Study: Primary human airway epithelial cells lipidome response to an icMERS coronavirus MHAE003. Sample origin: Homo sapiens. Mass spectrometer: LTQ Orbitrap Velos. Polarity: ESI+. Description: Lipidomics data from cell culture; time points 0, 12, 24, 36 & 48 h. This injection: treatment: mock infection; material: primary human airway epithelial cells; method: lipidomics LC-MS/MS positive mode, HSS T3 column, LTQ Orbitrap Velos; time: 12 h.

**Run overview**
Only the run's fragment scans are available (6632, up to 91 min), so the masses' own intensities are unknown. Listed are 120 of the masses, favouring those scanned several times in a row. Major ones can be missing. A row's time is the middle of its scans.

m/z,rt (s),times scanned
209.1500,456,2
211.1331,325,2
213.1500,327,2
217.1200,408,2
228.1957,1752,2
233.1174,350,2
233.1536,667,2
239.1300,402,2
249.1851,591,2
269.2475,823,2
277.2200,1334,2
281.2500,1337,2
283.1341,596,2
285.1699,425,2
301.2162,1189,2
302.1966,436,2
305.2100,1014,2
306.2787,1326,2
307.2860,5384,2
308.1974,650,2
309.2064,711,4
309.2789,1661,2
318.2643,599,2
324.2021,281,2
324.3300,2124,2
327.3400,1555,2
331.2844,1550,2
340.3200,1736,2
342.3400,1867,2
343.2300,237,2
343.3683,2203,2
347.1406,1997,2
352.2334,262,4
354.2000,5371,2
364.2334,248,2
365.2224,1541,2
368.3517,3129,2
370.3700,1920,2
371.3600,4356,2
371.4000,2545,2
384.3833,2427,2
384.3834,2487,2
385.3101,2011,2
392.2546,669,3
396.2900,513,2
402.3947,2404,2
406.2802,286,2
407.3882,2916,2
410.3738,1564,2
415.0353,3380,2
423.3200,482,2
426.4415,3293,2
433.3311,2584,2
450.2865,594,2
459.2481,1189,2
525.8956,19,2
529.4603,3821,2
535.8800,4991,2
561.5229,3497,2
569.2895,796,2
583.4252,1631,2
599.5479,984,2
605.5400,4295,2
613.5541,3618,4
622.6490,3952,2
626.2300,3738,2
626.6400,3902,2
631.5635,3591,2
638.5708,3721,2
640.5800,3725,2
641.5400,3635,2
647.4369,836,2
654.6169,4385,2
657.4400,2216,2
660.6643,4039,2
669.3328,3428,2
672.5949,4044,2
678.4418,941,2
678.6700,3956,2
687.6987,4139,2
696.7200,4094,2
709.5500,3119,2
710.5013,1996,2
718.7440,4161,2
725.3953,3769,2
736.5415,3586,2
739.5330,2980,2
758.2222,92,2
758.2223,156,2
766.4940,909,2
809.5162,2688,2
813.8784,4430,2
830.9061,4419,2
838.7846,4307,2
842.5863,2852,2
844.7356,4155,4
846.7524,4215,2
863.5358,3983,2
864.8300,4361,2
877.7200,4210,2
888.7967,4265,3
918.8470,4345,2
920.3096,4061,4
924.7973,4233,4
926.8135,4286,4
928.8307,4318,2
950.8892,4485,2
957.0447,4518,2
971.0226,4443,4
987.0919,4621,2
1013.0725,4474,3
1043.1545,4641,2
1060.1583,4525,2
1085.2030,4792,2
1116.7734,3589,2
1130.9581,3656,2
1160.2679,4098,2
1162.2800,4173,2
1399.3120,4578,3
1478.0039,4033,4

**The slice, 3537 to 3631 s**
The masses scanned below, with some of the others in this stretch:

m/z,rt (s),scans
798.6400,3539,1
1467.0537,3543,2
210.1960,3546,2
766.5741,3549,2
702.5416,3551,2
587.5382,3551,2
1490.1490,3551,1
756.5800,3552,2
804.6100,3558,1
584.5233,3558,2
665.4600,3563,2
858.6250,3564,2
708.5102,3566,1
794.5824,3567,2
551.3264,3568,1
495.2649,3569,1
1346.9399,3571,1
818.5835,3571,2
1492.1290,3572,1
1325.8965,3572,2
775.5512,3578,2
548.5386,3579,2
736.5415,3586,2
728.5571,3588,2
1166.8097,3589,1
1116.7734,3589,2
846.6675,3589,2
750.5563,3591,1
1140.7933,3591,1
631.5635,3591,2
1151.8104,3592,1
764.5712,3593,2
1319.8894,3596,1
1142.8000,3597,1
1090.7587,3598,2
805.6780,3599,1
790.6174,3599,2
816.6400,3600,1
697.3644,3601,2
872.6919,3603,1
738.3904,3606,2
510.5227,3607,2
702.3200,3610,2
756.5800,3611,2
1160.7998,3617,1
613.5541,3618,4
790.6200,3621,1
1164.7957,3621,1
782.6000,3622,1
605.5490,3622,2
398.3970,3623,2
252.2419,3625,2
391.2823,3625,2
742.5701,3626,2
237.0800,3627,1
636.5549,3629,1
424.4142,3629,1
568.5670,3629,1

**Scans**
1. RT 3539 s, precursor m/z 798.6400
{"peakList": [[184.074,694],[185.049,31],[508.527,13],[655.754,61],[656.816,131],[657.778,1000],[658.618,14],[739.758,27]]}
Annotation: ether phosphatidylcholine; PC O-38:3; C46H88NO7P; [M+H]+.

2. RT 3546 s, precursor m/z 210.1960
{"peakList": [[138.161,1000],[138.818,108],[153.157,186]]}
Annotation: Composition C12H24N3+; not identified further. A better scan would help confirm this. Some main peaks are unassigned, so the spectrum may be mixed.

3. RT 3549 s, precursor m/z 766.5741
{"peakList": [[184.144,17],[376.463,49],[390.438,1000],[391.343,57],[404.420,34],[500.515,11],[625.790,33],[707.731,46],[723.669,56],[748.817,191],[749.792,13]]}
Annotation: Ion formula probably C44H81NO7P+. Some main peaks are unassigned, so the spectrum may be mixed.

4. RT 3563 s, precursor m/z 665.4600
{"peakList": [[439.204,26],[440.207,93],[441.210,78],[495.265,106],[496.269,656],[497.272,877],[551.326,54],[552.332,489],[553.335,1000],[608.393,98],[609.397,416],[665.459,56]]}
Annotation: Ion formula probably C42H64O4P+. The selected precursor is its M+2 isotope peak.

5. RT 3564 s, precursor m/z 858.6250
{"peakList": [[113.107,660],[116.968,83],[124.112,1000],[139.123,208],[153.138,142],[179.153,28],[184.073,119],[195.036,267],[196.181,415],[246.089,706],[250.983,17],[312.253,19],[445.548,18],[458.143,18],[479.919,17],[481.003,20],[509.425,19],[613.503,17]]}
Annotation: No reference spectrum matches. Formula: undetermined. Fragments with one fitting formula: 153.138 C9H17N2+, 139.123 C8H15N2+, 124.112 C8H14N+, 113.107 C6H13N2+.

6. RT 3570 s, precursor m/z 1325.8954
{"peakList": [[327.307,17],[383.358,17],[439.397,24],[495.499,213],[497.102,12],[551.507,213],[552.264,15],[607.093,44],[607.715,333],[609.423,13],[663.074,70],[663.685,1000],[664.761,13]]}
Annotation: Ion formula probably C84H127O8P2+. Another ion of the same compound would help confirm this. Some main peaks are unassigned, so the spectrum may be mixed.

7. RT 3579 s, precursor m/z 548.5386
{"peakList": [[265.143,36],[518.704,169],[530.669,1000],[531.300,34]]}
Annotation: Composition C36H70NO2+; not identified further. A better scan would help confirm this. Some main peaks are unassigned, so the spectrum may be mixed.

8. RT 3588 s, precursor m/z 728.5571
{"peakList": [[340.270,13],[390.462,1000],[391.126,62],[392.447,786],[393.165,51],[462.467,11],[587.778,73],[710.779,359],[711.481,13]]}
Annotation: Ion formula probably C41H79NO7P+. Some main peaks are unassigned, so the spectrum may be mixed.

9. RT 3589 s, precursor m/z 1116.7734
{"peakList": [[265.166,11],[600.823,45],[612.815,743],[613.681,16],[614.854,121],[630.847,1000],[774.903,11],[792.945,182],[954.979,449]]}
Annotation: Ion formula probably C60H110NO17+. A better scan would help confirm this. Some main peaks are unassigned, so the spectrum may be mixed.

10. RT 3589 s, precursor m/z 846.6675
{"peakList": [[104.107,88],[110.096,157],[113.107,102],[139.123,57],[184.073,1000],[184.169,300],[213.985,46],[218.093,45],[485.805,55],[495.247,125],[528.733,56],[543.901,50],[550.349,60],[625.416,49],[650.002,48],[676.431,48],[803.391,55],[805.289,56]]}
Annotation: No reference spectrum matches. Formula: undetermined. Fragments with one fitting formula: 139.123 C8H15N2+, 113.107 C6H13N2+, 110.096 C7H12N+, 104.107 C5H14NO+.

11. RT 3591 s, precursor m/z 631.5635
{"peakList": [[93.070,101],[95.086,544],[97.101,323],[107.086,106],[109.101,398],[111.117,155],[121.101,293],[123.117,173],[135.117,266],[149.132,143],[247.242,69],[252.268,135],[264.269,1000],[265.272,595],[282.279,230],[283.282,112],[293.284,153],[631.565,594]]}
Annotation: Likely inorganic or metal-containing ion. A better scan would help confirm this. Confidence 0.78.

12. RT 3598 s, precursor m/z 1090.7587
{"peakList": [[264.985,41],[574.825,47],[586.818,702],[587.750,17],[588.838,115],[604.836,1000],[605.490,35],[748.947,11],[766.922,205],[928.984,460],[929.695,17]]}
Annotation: Composition C58H108NO17+; not identified further. A better scan would help confirm this. Some main peaks are unassigned, so the spectrum may be mixed.

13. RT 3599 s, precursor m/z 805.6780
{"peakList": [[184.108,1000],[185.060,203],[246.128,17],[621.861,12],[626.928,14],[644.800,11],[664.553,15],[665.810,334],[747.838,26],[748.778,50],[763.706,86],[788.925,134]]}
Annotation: Ion formula probably C45H94N2O7P+. A better scan would help confirm this. Some main peaks are unassigned, so the spectrum may be mixed.

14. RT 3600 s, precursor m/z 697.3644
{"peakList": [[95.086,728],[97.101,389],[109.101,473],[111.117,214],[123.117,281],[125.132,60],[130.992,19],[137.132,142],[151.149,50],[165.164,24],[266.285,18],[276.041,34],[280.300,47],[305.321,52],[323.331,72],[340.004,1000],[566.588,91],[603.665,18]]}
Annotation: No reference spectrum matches. Formula: undetermined. Fragments with one fitting formula: 151.149 C11H19+, 137.132 C10H17+, 125.132 C9H17+, 123.117 C9H15+, 111.117 C8H15+, 109.101 C8H13+, 97.101 C7H13+, 95.086 C7H11+.

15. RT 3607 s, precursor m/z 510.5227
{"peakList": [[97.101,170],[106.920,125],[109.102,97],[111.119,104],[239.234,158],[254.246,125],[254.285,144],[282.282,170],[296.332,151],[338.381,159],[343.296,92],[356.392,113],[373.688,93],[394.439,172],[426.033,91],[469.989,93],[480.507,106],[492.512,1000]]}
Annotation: Composition C33H68NO2+; not identified further. A better scan would help confirm this. Confidence 0.96.
Annotated peaks:
  97.101 = C7H13+
  109.102 = C8H13+
  254.246 = C16H32NO+
  254.285 = C17H36N+
  296.332 = C20H42N+
  394.439 = C27H56N+ loss of C6H12O2
  492.512 = C33H66NO+ loss of H2O

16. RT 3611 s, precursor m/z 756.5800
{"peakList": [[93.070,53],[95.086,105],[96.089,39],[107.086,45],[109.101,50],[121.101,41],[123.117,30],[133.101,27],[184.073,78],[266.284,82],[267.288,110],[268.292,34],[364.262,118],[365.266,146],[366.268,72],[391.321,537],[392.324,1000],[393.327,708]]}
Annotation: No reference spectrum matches. Formula: undetermined. Fragments with one fitting formula: 109.101 C8H13+, 95.086 C7H11+, 93.070 C7H9+.

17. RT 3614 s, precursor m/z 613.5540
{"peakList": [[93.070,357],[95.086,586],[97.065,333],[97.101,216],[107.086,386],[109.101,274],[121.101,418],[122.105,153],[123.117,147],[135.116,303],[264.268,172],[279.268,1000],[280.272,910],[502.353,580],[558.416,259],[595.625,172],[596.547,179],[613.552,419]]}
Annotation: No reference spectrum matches. Formula: undetermined. Fragments with one fitting formula: 135.116 C10H15+, 123.117 C9H15+, 121.101 C9H13+, 109.101 C8H13+, 107.086 C8H11+, 97.101 C7H13+, 95.086 C7H11+, 93.070 C7H9+.

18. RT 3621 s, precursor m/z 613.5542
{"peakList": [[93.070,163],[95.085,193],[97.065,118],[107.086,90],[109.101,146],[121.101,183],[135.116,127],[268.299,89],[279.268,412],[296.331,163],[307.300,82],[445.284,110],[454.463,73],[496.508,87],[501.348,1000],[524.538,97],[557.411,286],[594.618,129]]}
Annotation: Ion formula probably C41H73O3+. Another ion of the same compound would help confirm this.

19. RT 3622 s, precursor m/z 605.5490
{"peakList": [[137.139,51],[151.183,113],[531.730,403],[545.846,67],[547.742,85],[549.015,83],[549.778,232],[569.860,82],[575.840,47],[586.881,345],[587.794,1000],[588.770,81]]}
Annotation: Composition C39H73O4+; not identified further. A better scan would help confirm this.

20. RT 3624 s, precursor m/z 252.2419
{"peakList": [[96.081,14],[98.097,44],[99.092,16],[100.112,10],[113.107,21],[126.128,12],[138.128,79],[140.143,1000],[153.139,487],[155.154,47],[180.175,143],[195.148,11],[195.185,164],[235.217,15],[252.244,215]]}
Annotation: Ion C15H30N3+, likely [M+H]+ of C15H29N3; structure open. Confidence 0.76.
Annotated peaks:
  98.097 = C6H12N+ loss of C9H18N2
  138.128 = C9H16N+ loss of C6H14N2
  140.143 = C9H18N+ loss of C6H12N2
  153.139 = C9H17N2+ loss of C6H13N
  155.154 = C9H19N2+ loss of C6H11N
  180.175 = C12H22N+ loss of C3H8N2
  195.185 = C12H23N2+ loss of C3H7N
  252.244 = precursor

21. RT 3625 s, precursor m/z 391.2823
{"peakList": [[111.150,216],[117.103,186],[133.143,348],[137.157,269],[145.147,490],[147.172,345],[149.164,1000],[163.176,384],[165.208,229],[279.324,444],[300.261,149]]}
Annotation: Composition C24H39O4+; not identified further. A better scan would help confirm this. Some main peaks are unassigned, so the spectrum may be mixed.

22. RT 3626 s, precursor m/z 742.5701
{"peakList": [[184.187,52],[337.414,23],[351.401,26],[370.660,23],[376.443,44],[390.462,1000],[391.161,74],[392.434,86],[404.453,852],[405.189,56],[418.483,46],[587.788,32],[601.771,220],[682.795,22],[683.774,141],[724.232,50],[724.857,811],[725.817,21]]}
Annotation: Composition C42H81NO7P+; not identified further. A better scan would help confirm this. Some main peaks are unassigned, so the spectrum may be mixed.

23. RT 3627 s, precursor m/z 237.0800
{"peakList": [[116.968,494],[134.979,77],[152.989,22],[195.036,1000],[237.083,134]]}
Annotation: Likely inorganic or metal-containing ion. Confidence 0.93.

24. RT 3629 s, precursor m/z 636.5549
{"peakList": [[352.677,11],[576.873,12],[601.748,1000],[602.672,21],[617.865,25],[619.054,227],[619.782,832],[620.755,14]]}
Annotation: Likely inorganic or metal-containing ion. Confidence 0.80.

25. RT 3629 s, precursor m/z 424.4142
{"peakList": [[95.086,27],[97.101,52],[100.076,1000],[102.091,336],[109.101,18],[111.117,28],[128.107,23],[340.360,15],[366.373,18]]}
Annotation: Ion C27H54NO2+, likely [M+H]+ of C27H53NO2; structure open. Confidence 0.76.
Annotated peaks:
  97.101 = C7H13+
  100.076 = C5H10NO+
  102.091 = C5H12NO+

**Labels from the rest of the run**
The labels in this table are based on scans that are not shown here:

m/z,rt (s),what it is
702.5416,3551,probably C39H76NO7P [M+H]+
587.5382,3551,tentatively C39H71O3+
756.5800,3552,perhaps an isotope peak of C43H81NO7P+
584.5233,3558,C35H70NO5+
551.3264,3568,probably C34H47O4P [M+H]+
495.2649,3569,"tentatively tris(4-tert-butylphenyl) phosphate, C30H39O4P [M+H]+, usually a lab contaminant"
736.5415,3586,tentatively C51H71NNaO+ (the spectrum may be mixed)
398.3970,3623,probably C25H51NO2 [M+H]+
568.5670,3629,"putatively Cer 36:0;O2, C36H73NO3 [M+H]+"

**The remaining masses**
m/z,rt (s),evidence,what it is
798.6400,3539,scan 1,"PC O-38:3, C46H88NO7P [M+H]+"
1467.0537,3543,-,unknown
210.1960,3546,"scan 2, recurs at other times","probably C12H24N3+ (the spectrum may be mixed) (perhaps background, or a peak's tail)"
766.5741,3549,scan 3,tentatively C44H81NO7P+ (the spectrum may be mixed)
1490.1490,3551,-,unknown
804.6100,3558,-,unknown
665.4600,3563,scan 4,perhaps an isotope peak of C42H64O4P+
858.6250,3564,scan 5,unknown
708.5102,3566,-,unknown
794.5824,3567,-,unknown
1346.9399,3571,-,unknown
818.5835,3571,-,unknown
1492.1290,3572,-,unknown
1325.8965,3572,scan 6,tentatively C84H127O8P2+ (the spectrum may be mixed)
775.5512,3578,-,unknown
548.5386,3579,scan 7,probably C36H70NO2+ (the spectrum may be mixed)
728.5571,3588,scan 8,tentatively C41H79NO7P+ (the spectrum may be mixed)
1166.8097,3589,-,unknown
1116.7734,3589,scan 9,tentatively C60H110NO17+ (the spectrum may be mixed)
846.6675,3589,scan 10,unknown
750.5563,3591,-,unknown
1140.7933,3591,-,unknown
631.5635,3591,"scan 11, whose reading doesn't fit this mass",unknown
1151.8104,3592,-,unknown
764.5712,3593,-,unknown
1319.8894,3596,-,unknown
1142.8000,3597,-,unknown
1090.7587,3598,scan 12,probably C58H108NO17+ (the spectrum may be mixed)
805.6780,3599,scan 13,tentatively C45H94N2O7P+ (the spectrum may be mixed)
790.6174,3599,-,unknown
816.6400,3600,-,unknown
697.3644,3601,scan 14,unknown
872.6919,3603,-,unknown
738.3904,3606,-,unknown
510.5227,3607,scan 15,probably C33H68NO2+
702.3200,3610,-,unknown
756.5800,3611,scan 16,unknown
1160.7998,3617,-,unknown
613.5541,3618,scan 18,tentatively C41H73O3+
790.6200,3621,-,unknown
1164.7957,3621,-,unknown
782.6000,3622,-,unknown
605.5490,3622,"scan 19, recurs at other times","probably C39H73O4+ (perhaps background, or a peak's tail)"
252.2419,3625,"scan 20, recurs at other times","probably C15H29N3 [M+H]+ (perhaps background, or a peak's tail)"
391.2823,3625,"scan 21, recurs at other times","probably C24H39O4+ (the spectrum may be mixed) (perhaps background, or a peak's tail)"
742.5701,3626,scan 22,probably C42H81NO7P+ (the spectrum may be mixed)
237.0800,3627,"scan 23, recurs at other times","probably an inorganic or metal-containing ion (perhaps background, or a peak's tail)"
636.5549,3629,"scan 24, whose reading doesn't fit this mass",unknown
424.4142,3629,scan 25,probably C27H53NO2 [M+H]+